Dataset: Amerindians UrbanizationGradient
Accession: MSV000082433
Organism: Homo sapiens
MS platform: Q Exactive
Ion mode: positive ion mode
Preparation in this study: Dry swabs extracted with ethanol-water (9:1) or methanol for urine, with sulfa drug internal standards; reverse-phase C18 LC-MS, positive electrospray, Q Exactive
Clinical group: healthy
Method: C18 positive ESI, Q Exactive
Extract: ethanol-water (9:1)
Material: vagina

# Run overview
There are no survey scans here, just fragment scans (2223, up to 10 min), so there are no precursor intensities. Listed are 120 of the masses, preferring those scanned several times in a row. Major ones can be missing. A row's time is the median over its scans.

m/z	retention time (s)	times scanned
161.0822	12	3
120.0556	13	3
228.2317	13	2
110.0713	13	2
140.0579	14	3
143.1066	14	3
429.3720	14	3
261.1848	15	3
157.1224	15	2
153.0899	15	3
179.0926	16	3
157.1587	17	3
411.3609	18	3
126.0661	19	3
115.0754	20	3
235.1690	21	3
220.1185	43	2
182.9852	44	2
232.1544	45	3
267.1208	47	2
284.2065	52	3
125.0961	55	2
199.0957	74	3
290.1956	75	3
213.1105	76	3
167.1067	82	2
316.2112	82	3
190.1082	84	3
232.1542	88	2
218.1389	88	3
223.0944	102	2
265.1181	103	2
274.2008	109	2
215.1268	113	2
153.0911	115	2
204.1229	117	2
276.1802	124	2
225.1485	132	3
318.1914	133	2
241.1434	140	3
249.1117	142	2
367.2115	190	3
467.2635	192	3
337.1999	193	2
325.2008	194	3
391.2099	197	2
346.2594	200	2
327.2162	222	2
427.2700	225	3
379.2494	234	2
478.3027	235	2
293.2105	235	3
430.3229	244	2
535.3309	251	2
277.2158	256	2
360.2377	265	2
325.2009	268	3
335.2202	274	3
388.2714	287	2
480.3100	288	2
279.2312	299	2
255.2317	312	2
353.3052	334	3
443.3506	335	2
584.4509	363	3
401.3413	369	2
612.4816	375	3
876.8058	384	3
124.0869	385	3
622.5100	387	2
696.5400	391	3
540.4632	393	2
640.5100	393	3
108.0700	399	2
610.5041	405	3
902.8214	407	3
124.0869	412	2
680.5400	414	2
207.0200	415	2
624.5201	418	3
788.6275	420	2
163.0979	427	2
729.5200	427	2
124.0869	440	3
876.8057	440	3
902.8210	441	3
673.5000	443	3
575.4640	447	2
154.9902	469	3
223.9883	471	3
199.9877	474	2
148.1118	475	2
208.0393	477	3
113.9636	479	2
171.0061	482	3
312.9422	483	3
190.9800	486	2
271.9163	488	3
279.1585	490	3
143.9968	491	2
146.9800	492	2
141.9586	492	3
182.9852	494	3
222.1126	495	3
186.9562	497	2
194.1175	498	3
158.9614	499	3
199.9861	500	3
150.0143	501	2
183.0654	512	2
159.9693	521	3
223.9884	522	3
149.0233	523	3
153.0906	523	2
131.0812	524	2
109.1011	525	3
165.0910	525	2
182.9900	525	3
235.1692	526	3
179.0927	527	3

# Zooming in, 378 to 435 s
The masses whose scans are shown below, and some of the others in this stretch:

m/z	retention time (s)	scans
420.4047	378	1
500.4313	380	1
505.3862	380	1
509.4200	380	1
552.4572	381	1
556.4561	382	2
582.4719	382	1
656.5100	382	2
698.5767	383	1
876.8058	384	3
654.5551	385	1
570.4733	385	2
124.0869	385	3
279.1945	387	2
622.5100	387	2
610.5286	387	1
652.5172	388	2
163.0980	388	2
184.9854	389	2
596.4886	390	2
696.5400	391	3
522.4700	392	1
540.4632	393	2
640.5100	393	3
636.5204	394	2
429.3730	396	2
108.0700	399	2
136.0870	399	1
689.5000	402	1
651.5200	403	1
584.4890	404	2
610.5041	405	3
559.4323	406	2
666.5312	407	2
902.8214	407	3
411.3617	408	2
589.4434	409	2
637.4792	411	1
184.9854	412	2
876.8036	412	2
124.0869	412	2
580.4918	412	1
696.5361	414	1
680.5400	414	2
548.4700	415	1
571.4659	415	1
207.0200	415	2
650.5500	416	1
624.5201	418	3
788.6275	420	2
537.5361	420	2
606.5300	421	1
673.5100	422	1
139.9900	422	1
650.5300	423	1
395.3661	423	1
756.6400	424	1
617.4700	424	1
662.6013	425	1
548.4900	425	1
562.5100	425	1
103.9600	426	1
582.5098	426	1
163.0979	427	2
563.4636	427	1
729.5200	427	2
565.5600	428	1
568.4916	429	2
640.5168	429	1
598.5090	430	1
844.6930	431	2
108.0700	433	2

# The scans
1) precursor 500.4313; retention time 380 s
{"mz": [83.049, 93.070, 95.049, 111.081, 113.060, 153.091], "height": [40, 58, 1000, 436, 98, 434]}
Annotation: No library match. Tentative formulas, best first: C29H58NO5+ 0.73. Assuming C29H58NO5+: assigned product ions: 153.091 C9H13O2+, 113.060 C6H9O2+, 111.081 C7H11O+, 95.049 C6H7O+, 93.070 C7H9+, 83.049 C5H7O+.

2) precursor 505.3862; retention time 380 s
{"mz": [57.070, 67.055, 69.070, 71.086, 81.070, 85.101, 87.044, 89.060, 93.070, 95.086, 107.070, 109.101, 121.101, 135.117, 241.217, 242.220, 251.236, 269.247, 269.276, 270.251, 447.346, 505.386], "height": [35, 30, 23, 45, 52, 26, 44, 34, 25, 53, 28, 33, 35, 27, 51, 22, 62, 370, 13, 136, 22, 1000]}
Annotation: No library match. No formula scored well. By mass alone: 135.117 C10H15+, 109.101 C8H13+, 107.070 C4H11O3+, 95.086 C7H11+, 93.070 C7H9+, 89.060 C4H9O2+, 87.044 C4H7O2+, 85.101 C6H13+, 81.070 C6H9+, 71.086 C5H11+, 69.070 C5H9+, 67.055 C5H7+, 57.070 C4H9+.

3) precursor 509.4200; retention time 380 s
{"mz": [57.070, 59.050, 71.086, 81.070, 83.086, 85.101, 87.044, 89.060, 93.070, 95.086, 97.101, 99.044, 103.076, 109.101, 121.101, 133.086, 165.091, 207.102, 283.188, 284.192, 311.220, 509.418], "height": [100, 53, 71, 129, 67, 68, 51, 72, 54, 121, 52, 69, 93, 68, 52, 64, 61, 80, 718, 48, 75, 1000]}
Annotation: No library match. No formula scored well. By mass alone: 109.101 C8H13+, 97.101 C7H13+, 95.086 C7H11+, 93.070 C7H9+, 89.060 C4H9O2+, 87.044 C4H7O2+, 85.101 C6H13+, 83.086 C6H11+, 81.070 C6H9+, 71.086 C5H11+, 59.050 C3H7O+, 57.070 C4H9+.

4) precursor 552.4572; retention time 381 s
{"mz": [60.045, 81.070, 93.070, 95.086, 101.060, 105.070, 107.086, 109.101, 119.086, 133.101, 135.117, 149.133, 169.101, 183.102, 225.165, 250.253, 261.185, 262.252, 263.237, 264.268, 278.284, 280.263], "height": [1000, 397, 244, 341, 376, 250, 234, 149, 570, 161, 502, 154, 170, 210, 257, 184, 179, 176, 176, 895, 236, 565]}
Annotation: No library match. No formula scored well. By mass alone: 169.101 C13H13+, 149.133 C11H17+, 135.117 C10H15+, 119.086 C9H11+, 109.101 C8H13+, 107.086 C8H11+, 105.070 C8H9+, 95.086 C7H11+, 93.070 C7H9+, 81.070 C6H9+, 60.045 C2H6NO+.

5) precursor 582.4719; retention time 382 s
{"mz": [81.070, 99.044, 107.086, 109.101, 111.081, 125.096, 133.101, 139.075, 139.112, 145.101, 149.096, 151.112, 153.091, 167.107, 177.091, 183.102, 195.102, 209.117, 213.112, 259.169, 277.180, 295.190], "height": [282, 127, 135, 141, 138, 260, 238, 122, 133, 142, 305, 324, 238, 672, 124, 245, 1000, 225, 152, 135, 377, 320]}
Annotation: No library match. Tentative formulas, best first: C34H64NO6+ 0.70. If right, neutral C34H60O6, [M+NH4]+. Assuming C34H64NO6+: peaks explained: 295.190 C17H27O4+, 277.180 C17H25O3+, 259.169 C17H23O2+, 213.112 C11H17O4+, 209.117 C12H17O3+, 195.102 C11H15O3+, 183.102 C10H15O3+, 177.091 C11H13O2+, 167.107 C10H15O2+, 153.091 C9H13O2+, 151.112 C10H15O+, 149.096 C10H13O+, 145.101 C11H13+, 139.112 C9H15O+, 139.075 C8H11O2+, 111.081 C7H11O+, 109.101 C8H13+, 107.086 C8H11+, 99.044 C5H7O2+, 81.070 C6H9+.

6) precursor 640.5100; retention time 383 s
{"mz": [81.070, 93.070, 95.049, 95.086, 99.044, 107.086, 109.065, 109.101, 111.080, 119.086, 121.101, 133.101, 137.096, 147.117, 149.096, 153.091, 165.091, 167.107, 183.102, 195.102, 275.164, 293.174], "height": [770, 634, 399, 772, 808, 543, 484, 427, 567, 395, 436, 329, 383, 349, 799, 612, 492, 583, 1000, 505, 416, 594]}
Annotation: Ion formula probably C37H70NO7+. This scan alone may not settle the call.
Annotated peaks: 81.070 = C6H9+ | 93.070 = C7H9+ | 95.049 = C6H7O+ | 95.086 = C7H11+ | 99.044 = C5H7O2+ | 107.086 = C8H11+ | 109.065 = C7H9O+ | 109.101 = C8H13+ | 111.080 = C7H11O+ | 119.086 = C9H11+ | 137.096 = C9H13O+ | 147.117 = C11H15+ | 149.096 = C10H13O+ | 153.091 = C9H13O2+ | 165.091 = C10H13O2+ | 167.107 = C10H15O2+ | 183.102 = C10H15O3+ | 195.102 = C11H15O3+ | 275.164 = C17H23O3+ | 293.174 = C17H25O4+

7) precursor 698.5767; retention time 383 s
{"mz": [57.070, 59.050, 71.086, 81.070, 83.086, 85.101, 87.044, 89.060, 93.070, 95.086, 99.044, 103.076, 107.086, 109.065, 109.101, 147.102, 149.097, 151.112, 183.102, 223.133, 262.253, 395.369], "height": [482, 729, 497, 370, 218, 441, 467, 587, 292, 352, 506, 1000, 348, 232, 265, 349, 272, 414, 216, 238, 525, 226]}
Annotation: Ion formula probably C37H80NO10+. This spectrum alone may not be enough to confirm it.
Annotated peaks: 57.070 = C4H9+ | 59.050 = C3H7O+ | 71.086 = C5H11+ | 81.070 = C6H9+ | 83.086 = C6H11+ | 85.101 = C6H13+ | 87.044 = C4H7O2+ | 93.070 = C7H9+ | 95.086 = C7H11+ | 99.044 = C5H7O2+ | 103.076 = C5H11O2+ | 107.086 = C8H11+ | 109.065 = C7H9O+ | 109.101 = C8H13+ | 147.102 = C7H15O3+ | 149.097 = C10H13O+ | 151.112 = C10H15O+ | 183.102 = C10H15O3+ | 223.133 = C13H19O3+ | 262.253 = C18H32N+

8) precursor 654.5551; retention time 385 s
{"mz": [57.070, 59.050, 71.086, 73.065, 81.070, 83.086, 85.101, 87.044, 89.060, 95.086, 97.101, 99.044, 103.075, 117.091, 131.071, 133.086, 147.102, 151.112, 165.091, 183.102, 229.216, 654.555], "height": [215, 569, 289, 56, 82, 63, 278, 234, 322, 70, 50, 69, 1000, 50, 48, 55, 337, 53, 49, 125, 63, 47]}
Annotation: Tentatively CCCCCCCCCCCCCCCCCCOCCOCCOCCOCCOCCOCCOCCOCCOC or a related isomer (C35H72O9, [M+NH4]+).
Candidates for C35H72O9 [M+NH4]+, with the chance of each: CCCCCCCCCCCCCCCCCCOCCOCCOCCOCCOCCOCCOCCOCCOC, p=0.38 | other, p=0.62
Annotated peaks: 57.070 = C4H9+ | 59.050 = C3H7O+ | 71.086 = C5H11+ | 73.065 = C4H9O+ | 81.070 = C6H9+ | 83.086 = C6H11+ | 85.101 = C6H13+ | 87.044 = C4H7O2+ | 95.086 = C7H11+ | 97.101 = C7H13+ | 99.044 = C5H7O2+ | 103.075 = C5H11O2+ | 117.091 = C6H13O2+ | 131.071 = C6H11O3+ | 147.102 = C7H15O3+ | 151.112 = C10H15O+ | 165.091 = C10H13O2+ | 183.102 = C10H15O3+ | 229.216 = C14H29O2+ | 654.555 = C35H76NO9+ (precursor)

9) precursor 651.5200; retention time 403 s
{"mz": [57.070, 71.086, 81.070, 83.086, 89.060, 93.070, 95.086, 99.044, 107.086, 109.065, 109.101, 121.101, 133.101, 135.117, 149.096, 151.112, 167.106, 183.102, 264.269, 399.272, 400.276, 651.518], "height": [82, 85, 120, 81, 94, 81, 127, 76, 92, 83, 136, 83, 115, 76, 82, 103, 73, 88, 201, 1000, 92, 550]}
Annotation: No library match. Tentative formulas, best first: C39H71O7+ 0.62. If right, neutral C39H70O7, [M+H]+. Assuming C39H71O7+: fragment formulas: 399.272 C22H39O6+, 183.102 C10H15O3+, 167.106 C10H15O2+, 151.112 C10H15O+, 149.096 C10H13O+, 135.117 C10H15+, 109.101 C8H13+, 109.065 C7H9O+, 107.086 C8H11+, 99.044 C5H7O2+, 95.086 C7H11+, 93.070 C7H9+, 83.086 C6H11+, 81.070 C6H9+, 71.086 C5H11+, 57.070 C4H9+.

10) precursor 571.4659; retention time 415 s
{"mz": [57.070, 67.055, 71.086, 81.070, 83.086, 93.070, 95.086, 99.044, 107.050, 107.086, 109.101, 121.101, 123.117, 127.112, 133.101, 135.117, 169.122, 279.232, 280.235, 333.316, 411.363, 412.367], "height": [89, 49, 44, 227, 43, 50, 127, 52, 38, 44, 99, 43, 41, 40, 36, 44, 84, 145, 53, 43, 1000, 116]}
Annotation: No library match. Tentative formulas, best first: C32H63N2O6+ 0.28. By mass alone: 109.101 C8H13+, 95.086 C7H11+, 81.070 C6H9+, 57.070 C4H9+.

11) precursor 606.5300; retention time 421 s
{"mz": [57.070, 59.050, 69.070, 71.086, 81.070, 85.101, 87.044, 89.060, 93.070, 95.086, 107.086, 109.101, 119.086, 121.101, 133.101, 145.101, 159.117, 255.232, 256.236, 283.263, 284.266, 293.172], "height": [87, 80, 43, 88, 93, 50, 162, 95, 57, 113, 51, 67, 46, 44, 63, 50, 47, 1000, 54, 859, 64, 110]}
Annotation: Likely formula C34H68O7 ([M+NH4]+, ion C34H72NO7+).
Candidates for C34H68O7 [M+NH4]+, with the chance of each: CCCCCCCCCCCCCC(=O)OCCOCCOCCOCCOCCOCCCCCCCCCC (in silico), p=0.09 | CCCCCCCCCCCCCCCC(=O)OCCOCCOCCOCCOCCOCCCCCCCC, p=0.05 | other, p=0.86
Annotated peaks: 57.070 = C4H9+ | 59.050 = C3H7O+ | 69.070 = C5H9+ | 71.086 = C5H11+ | 81.070 = C6H9+ | 85.101 = C6H13+ | 87.044 = C4H7O2+ | 93.070 = C7H9+ | 95.086 = C7H11+ | 107.086 = C8H11+ | 109.101 = C8H13+ | 119.086 = C9H11+ | 145.101 = C11H13+ | 159.117 = C12H15+ | 255.232 = C16H31O2+ | 283.263 = C18H35O2+

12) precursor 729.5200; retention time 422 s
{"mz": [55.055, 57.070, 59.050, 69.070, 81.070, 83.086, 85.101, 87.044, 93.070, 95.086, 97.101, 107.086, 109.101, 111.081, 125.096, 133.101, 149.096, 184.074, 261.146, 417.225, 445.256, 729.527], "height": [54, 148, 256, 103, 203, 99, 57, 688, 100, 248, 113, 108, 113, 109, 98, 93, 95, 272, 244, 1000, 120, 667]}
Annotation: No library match. No formula scored well. By mass alone: 109.101 C8H13+, 107.086 C8H11+, 97.101 C7H13+, 95.086 C7H11+, 93.070 C7H9+, 87.044 C4H7O2+, 85.101 C6H13+, 83.086 C6H11+, 81.070 C6H9+, 69.070 C5H9+, 59.050 C3H7O+, 57.070 C4H9+, 55.055 C4H7+.

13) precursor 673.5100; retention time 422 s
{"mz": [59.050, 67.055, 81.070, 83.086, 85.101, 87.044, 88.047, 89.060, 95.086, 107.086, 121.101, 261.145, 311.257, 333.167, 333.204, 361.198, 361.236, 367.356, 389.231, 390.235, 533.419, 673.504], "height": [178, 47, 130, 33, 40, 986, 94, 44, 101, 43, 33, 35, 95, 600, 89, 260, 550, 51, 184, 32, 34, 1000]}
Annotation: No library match. No formula scored well. By mass alone: 95.086 C7H11+, 87.044 C4H7O2+, 81.070 C6H9+, 59.050 C3H7O+.

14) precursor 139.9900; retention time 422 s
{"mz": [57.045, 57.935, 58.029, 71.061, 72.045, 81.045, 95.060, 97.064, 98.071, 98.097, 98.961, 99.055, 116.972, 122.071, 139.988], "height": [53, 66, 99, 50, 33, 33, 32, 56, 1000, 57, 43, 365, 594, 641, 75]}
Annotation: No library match. No formula scored well.

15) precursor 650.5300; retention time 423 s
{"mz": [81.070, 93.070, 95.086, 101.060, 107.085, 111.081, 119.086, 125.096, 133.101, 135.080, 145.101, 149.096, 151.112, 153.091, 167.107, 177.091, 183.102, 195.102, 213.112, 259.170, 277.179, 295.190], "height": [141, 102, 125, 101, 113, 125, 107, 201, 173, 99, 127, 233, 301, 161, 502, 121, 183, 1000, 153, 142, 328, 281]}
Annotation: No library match. Tentative formulas, best first: C34H72N3O8+ 0.15. By mass alone: 145.101 C11H13+, 119.086 C9H11+, 107.085 C8H11+, 95.086 C7H11+, 93.070 C7H9+, 81.070 C6H9+.

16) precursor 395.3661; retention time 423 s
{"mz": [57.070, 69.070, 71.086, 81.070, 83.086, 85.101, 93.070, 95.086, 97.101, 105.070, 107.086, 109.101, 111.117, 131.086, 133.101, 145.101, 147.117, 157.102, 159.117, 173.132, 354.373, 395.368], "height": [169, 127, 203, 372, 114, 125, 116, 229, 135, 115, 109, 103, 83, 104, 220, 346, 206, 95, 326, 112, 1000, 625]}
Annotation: Likely formula C29H50O2 ([M+H-2H2O]+, ion C29H47+). Class: Steroids and steroid derivatives. This scan alone may not settle the call.
Annotated peaks: 57.070 = C4H9+ | 69.070 = C5H9+ | 71.086 = C5H11+ | 81.070 = C6H9+ | 83.086 = C6H11+ | 85.101 = C6H13+ | 93.070 = C7H9+ | 95.086 = C7H11+ | 97.101 = C7H13+ | 105.070 = C8H9+ | 107.086 = C8H11+ | 109.101 = C8H13+ | 111.117 = C8H15+ | 131.086 = C10H11+ | 145.101 = C11H13+ | 147.117 = C11H15+ | 157.102 = C12H13+ | 159.117 = C12H15+ | 173.132 = C13H17+ | 395.368 = C29H47+ (precursor)

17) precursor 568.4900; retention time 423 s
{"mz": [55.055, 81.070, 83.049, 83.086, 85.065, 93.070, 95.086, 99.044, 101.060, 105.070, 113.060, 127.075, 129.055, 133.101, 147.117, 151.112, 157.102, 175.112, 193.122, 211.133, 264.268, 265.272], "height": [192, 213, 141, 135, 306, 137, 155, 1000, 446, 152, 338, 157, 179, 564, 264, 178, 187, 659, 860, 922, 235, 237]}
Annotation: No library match. Tentative formulas, best first: C34H66NO5+ 0.35. By mass alone: 157.102 C12H13+, 147.117 C11H15+, 105.070 C8H9+, 95.086 C7H11+, 93.070 C7H9+, 83.086 C6H11+, 81.070 C6H9+, 55.055 C4H7+.

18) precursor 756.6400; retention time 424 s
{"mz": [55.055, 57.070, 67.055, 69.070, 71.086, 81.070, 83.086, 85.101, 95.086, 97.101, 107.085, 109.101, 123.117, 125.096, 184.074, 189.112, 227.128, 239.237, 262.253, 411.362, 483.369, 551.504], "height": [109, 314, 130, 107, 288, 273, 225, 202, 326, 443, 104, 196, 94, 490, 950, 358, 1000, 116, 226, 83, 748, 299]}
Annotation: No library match. No formula scored well. By mass alone: 123.117 C9H15+, 109.101 C8H13+, 107.085 C8H11+, 97.101 C7H13+, 95.086 C7H11+, 85.101 C6H13+, 83.086 C6H11+, 81.070 C6H9+, 71.086 C5H11+, 69.070 C5H9+, 67.055 C5H7+, 57.070 C4H9+, 55.055 C4H7+.

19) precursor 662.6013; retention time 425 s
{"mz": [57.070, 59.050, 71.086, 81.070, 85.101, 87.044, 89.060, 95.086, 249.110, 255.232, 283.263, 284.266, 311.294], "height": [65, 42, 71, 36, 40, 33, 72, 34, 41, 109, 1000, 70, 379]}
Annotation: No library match. No formula scored well. By mass alone: 89.060 C4H9O2+, 71.086 C5H11+, 57.070 C4H9+.

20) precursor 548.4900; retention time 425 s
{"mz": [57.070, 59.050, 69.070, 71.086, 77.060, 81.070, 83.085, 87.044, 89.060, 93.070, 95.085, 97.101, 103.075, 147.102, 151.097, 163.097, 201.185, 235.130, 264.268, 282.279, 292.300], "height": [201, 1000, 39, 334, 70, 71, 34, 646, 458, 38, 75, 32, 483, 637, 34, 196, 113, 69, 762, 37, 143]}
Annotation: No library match. Tentative formulas, best first: C31H66NO6+ 0.26. By mass alone: 95.085 C7H11+, 89.060 C4H9O2+, 87.044 C4H7O2+, 81.070 C6H9+, 77.060 C3H9O2+, 71.086 C5H11+, 59.050 C3H7O+, 57.070 C4H9+.

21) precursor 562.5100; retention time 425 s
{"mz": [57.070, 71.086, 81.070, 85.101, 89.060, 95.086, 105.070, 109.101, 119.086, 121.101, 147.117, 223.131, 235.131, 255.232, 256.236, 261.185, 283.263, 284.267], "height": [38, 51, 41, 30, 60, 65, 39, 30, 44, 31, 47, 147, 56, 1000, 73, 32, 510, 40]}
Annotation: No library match. No formula scored well. By mass alone: 95.086 C7H11+, 89.060 C4H9O2+, 71.086 C5H11+.

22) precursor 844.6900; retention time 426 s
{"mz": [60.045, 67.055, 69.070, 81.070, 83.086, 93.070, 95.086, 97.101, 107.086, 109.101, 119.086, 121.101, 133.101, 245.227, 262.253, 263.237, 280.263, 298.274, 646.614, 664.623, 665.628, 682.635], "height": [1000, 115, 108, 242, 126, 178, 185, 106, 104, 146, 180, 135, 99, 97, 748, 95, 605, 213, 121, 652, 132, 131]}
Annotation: Tentatively the lipid HexCer 42:1;O4 (C48H93NO10, [M+H]+).
Annotated peaks: 60.045 = C2H6NO+ | 67.055 = C5H7+ | 69.070 = C5H9+ | 81.070 = C6H9+ | 83.086 = C6H11+ | 93.070 = C7H9+ | 95.086 = C7H11+ | 97.101 = C7H13+ | 107.086 = C8H11+ | 109.101 = C8H13+ | 119.086 = C9H11+ | 245.227 = C18H29+ | 262.253 = C18H32N+ | 263.237 = C18H31O+ | 280.263 = C18H34NO+ | 298.274 = C18H36NO2+ | 646.614 = C42H80NO3+ | 664.623 = C42H82NO4+ | 682.635 = C42H84NO5+

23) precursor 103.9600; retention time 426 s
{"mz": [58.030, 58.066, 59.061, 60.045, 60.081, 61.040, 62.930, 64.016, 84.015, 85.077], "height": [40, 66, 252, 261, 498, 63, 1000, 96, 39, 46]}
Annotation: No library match. No formula scored well.

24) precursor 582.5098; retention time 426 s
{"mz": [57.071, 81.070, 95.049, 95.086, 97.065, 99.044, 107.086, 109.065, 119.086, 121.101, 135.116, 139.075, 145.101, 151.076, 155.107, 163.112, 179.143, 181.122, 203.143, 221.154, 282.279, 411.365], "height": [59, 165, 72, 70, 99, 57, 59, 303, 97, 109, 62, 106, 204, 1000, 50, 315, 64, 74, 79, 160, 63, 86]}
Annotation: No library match. Tentative formulas, best first: C35H68NO5+ 0.80. If right, neutral C35H64O5, [M+NH4]+. Assuming C35H68NO5+: peaks explained: 282.279 C18H36NO+, 221.154 C14H21O2+, 203.143 C14H19O+, 181.122 C11H17O2+, 179.143 C12H19O+, 163.112 C11H15O+, 155.107 C9H15O2+, 151.076 C9H11O2+, 145.101 C11H13+, 139.075 C8H11O2+, 135.116 C10H15+, 119.086 C9H11+, 109.065 C7H9O+, 107.086 C8H11+, 99.044 C5H7O2+, 97.065 C6H9O+, 95.086 C7H11+, 95.049 C6H7O+, 81.070 C6H9+, 57.071 C4H9+.

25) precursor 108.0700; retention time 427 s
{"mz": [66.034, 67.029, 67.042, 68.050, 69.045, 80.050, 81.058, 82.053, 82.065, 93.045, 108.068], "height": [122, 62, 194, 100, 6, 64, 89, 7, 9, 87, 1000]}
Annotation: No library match. No formula scored well. By mass alone: 93.045 C5H5N2+, 80.050 C5H6N+, 68.050 C4H6N+, 67.029 C3H3N2+, 66.034 C4H4N+.

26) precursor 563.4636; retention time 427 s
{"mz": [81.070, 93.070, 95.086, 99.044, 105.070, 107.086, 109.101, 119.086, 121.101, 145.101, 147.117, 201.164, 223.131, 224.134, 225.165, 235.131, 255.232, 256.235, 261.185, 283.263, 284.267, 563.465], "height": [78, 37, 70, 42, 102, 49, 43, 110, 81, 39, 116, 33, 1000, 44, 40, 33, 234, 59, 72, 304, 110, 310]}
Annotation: Ion formula probably C33H64NaO5+. This ion alone may not settle the call.
Annotated peaks: 81.070 = C6H9+ | 95.086 = C7H11+ | 99.044 = C5H7O2+ | 105.070 = C8H9+ | 107.086 = C8H11+ | 109.101 = C8H13+ | 119.086 = C9H11+ | 147.117 = C11H15+ | 223.131 = C11H20NaO3+ | 255.232 = C16H31O2+ | 261.185 = C17H25O2+ | 283.263 = C18H35O2+ | 563.465 = C33H64NaO5+ (precursor)

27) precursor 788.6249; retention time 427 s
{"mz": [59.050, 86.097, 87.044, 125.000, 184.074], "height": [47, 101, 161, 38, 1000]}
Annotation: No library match. No formula scored well. By mass alone: 87.044 C4H7O2+, 86.097 C5H12N+.

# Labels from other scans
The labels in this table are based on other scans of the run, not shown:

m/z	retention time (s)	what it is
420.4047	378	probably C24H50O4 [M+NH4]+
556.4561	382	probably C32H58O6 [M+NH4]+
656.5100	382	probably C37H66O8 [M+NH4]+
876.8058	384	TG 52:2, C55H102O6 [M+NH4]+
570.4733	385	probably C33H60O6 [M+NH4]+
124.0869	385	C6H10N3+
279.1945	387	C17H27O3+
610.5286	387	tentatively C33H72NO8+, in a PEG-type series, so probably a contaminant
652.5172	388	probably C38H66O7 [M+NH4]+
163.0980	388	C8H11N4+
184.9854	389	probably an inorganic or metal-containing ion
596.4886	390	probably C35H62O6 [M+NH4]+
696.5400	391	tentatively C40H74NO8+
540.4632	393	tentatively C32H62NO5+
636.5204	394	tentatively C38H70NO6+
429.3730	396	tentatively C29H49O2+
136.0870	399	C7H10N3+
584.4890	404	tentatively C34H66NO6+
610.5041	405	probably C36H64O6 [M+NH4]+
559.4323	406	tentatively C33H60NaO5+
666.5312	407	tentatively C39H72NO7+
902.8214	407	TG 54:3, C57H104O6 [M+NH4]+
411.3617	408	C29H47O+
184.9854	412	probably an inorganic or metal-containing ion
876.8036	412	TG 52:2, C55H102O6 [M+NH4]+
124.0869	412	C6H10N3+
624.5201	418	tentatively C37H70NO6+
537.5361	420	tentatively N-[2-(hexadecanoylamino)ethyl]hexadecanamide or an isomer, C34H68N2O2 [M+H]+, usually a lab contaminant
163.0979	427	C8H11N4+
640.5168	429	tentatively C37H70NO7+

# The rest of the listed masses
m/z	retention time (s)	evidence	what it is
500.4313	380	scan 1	unlabelled
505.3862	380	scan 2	unlabelled
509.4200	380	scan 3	unlabelled
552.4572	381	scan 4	unlabelled
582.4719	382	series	probably an ethoxylated polymer, in a series 44.026 Da apart in neutral mass
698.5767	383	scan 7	tentatively C37H80NO10+, in a PEG-type series, so probably a contaminant
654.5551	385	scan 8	tentatively CCCCCCCCCCCCCCCCCCOCCOCCOCCOCCOCCOCCOCCOCCOC or an isomer, C35H72O9 [M+NH4]+, usually a lab contaminant
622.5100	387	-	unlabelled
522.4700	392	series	probably an ethoxylated polymer, in a series 44.026 Da apart in neutral mass
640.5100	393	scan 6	tentatively C37H70NO7+
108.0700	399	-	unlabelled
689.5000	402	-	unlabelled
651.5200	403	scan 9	unlabelled
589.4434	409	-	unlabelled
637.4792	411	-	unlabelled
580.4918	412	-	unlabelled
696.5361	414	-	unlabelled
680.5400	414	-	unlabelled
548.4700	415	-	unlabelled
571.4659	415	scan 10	unlabelled
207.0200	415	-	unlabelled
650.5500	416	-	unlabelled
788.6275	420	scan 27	unlabelled
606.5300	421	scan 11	probably C34H68O7 [M+NH4]+
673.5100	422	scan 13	unlabelled
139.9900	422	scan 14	unlabelled
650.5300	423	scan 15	unlabelled
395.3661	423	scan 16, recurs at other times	probably C29H50O2 [M+H-2H2O]+ (perhaps background, or a peak's tail)
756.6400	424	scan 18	unlabelled
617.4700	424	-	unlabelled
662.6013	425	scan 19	unlabelled
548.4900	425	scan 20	unlabelled
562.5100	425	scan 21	unlabelled
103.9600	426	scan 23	unlabelled
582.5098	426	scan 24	unlabelled
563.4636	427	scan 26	tentatively C33H64NaO5+
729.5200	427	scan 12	unlabelled
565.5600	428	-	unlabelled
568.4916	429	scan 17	unlabelled
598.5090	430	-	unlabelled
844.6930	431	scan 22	tentatively HexCer 42:1;O4, C48H93NO10 [M+H]+
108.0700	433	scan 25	unlabelled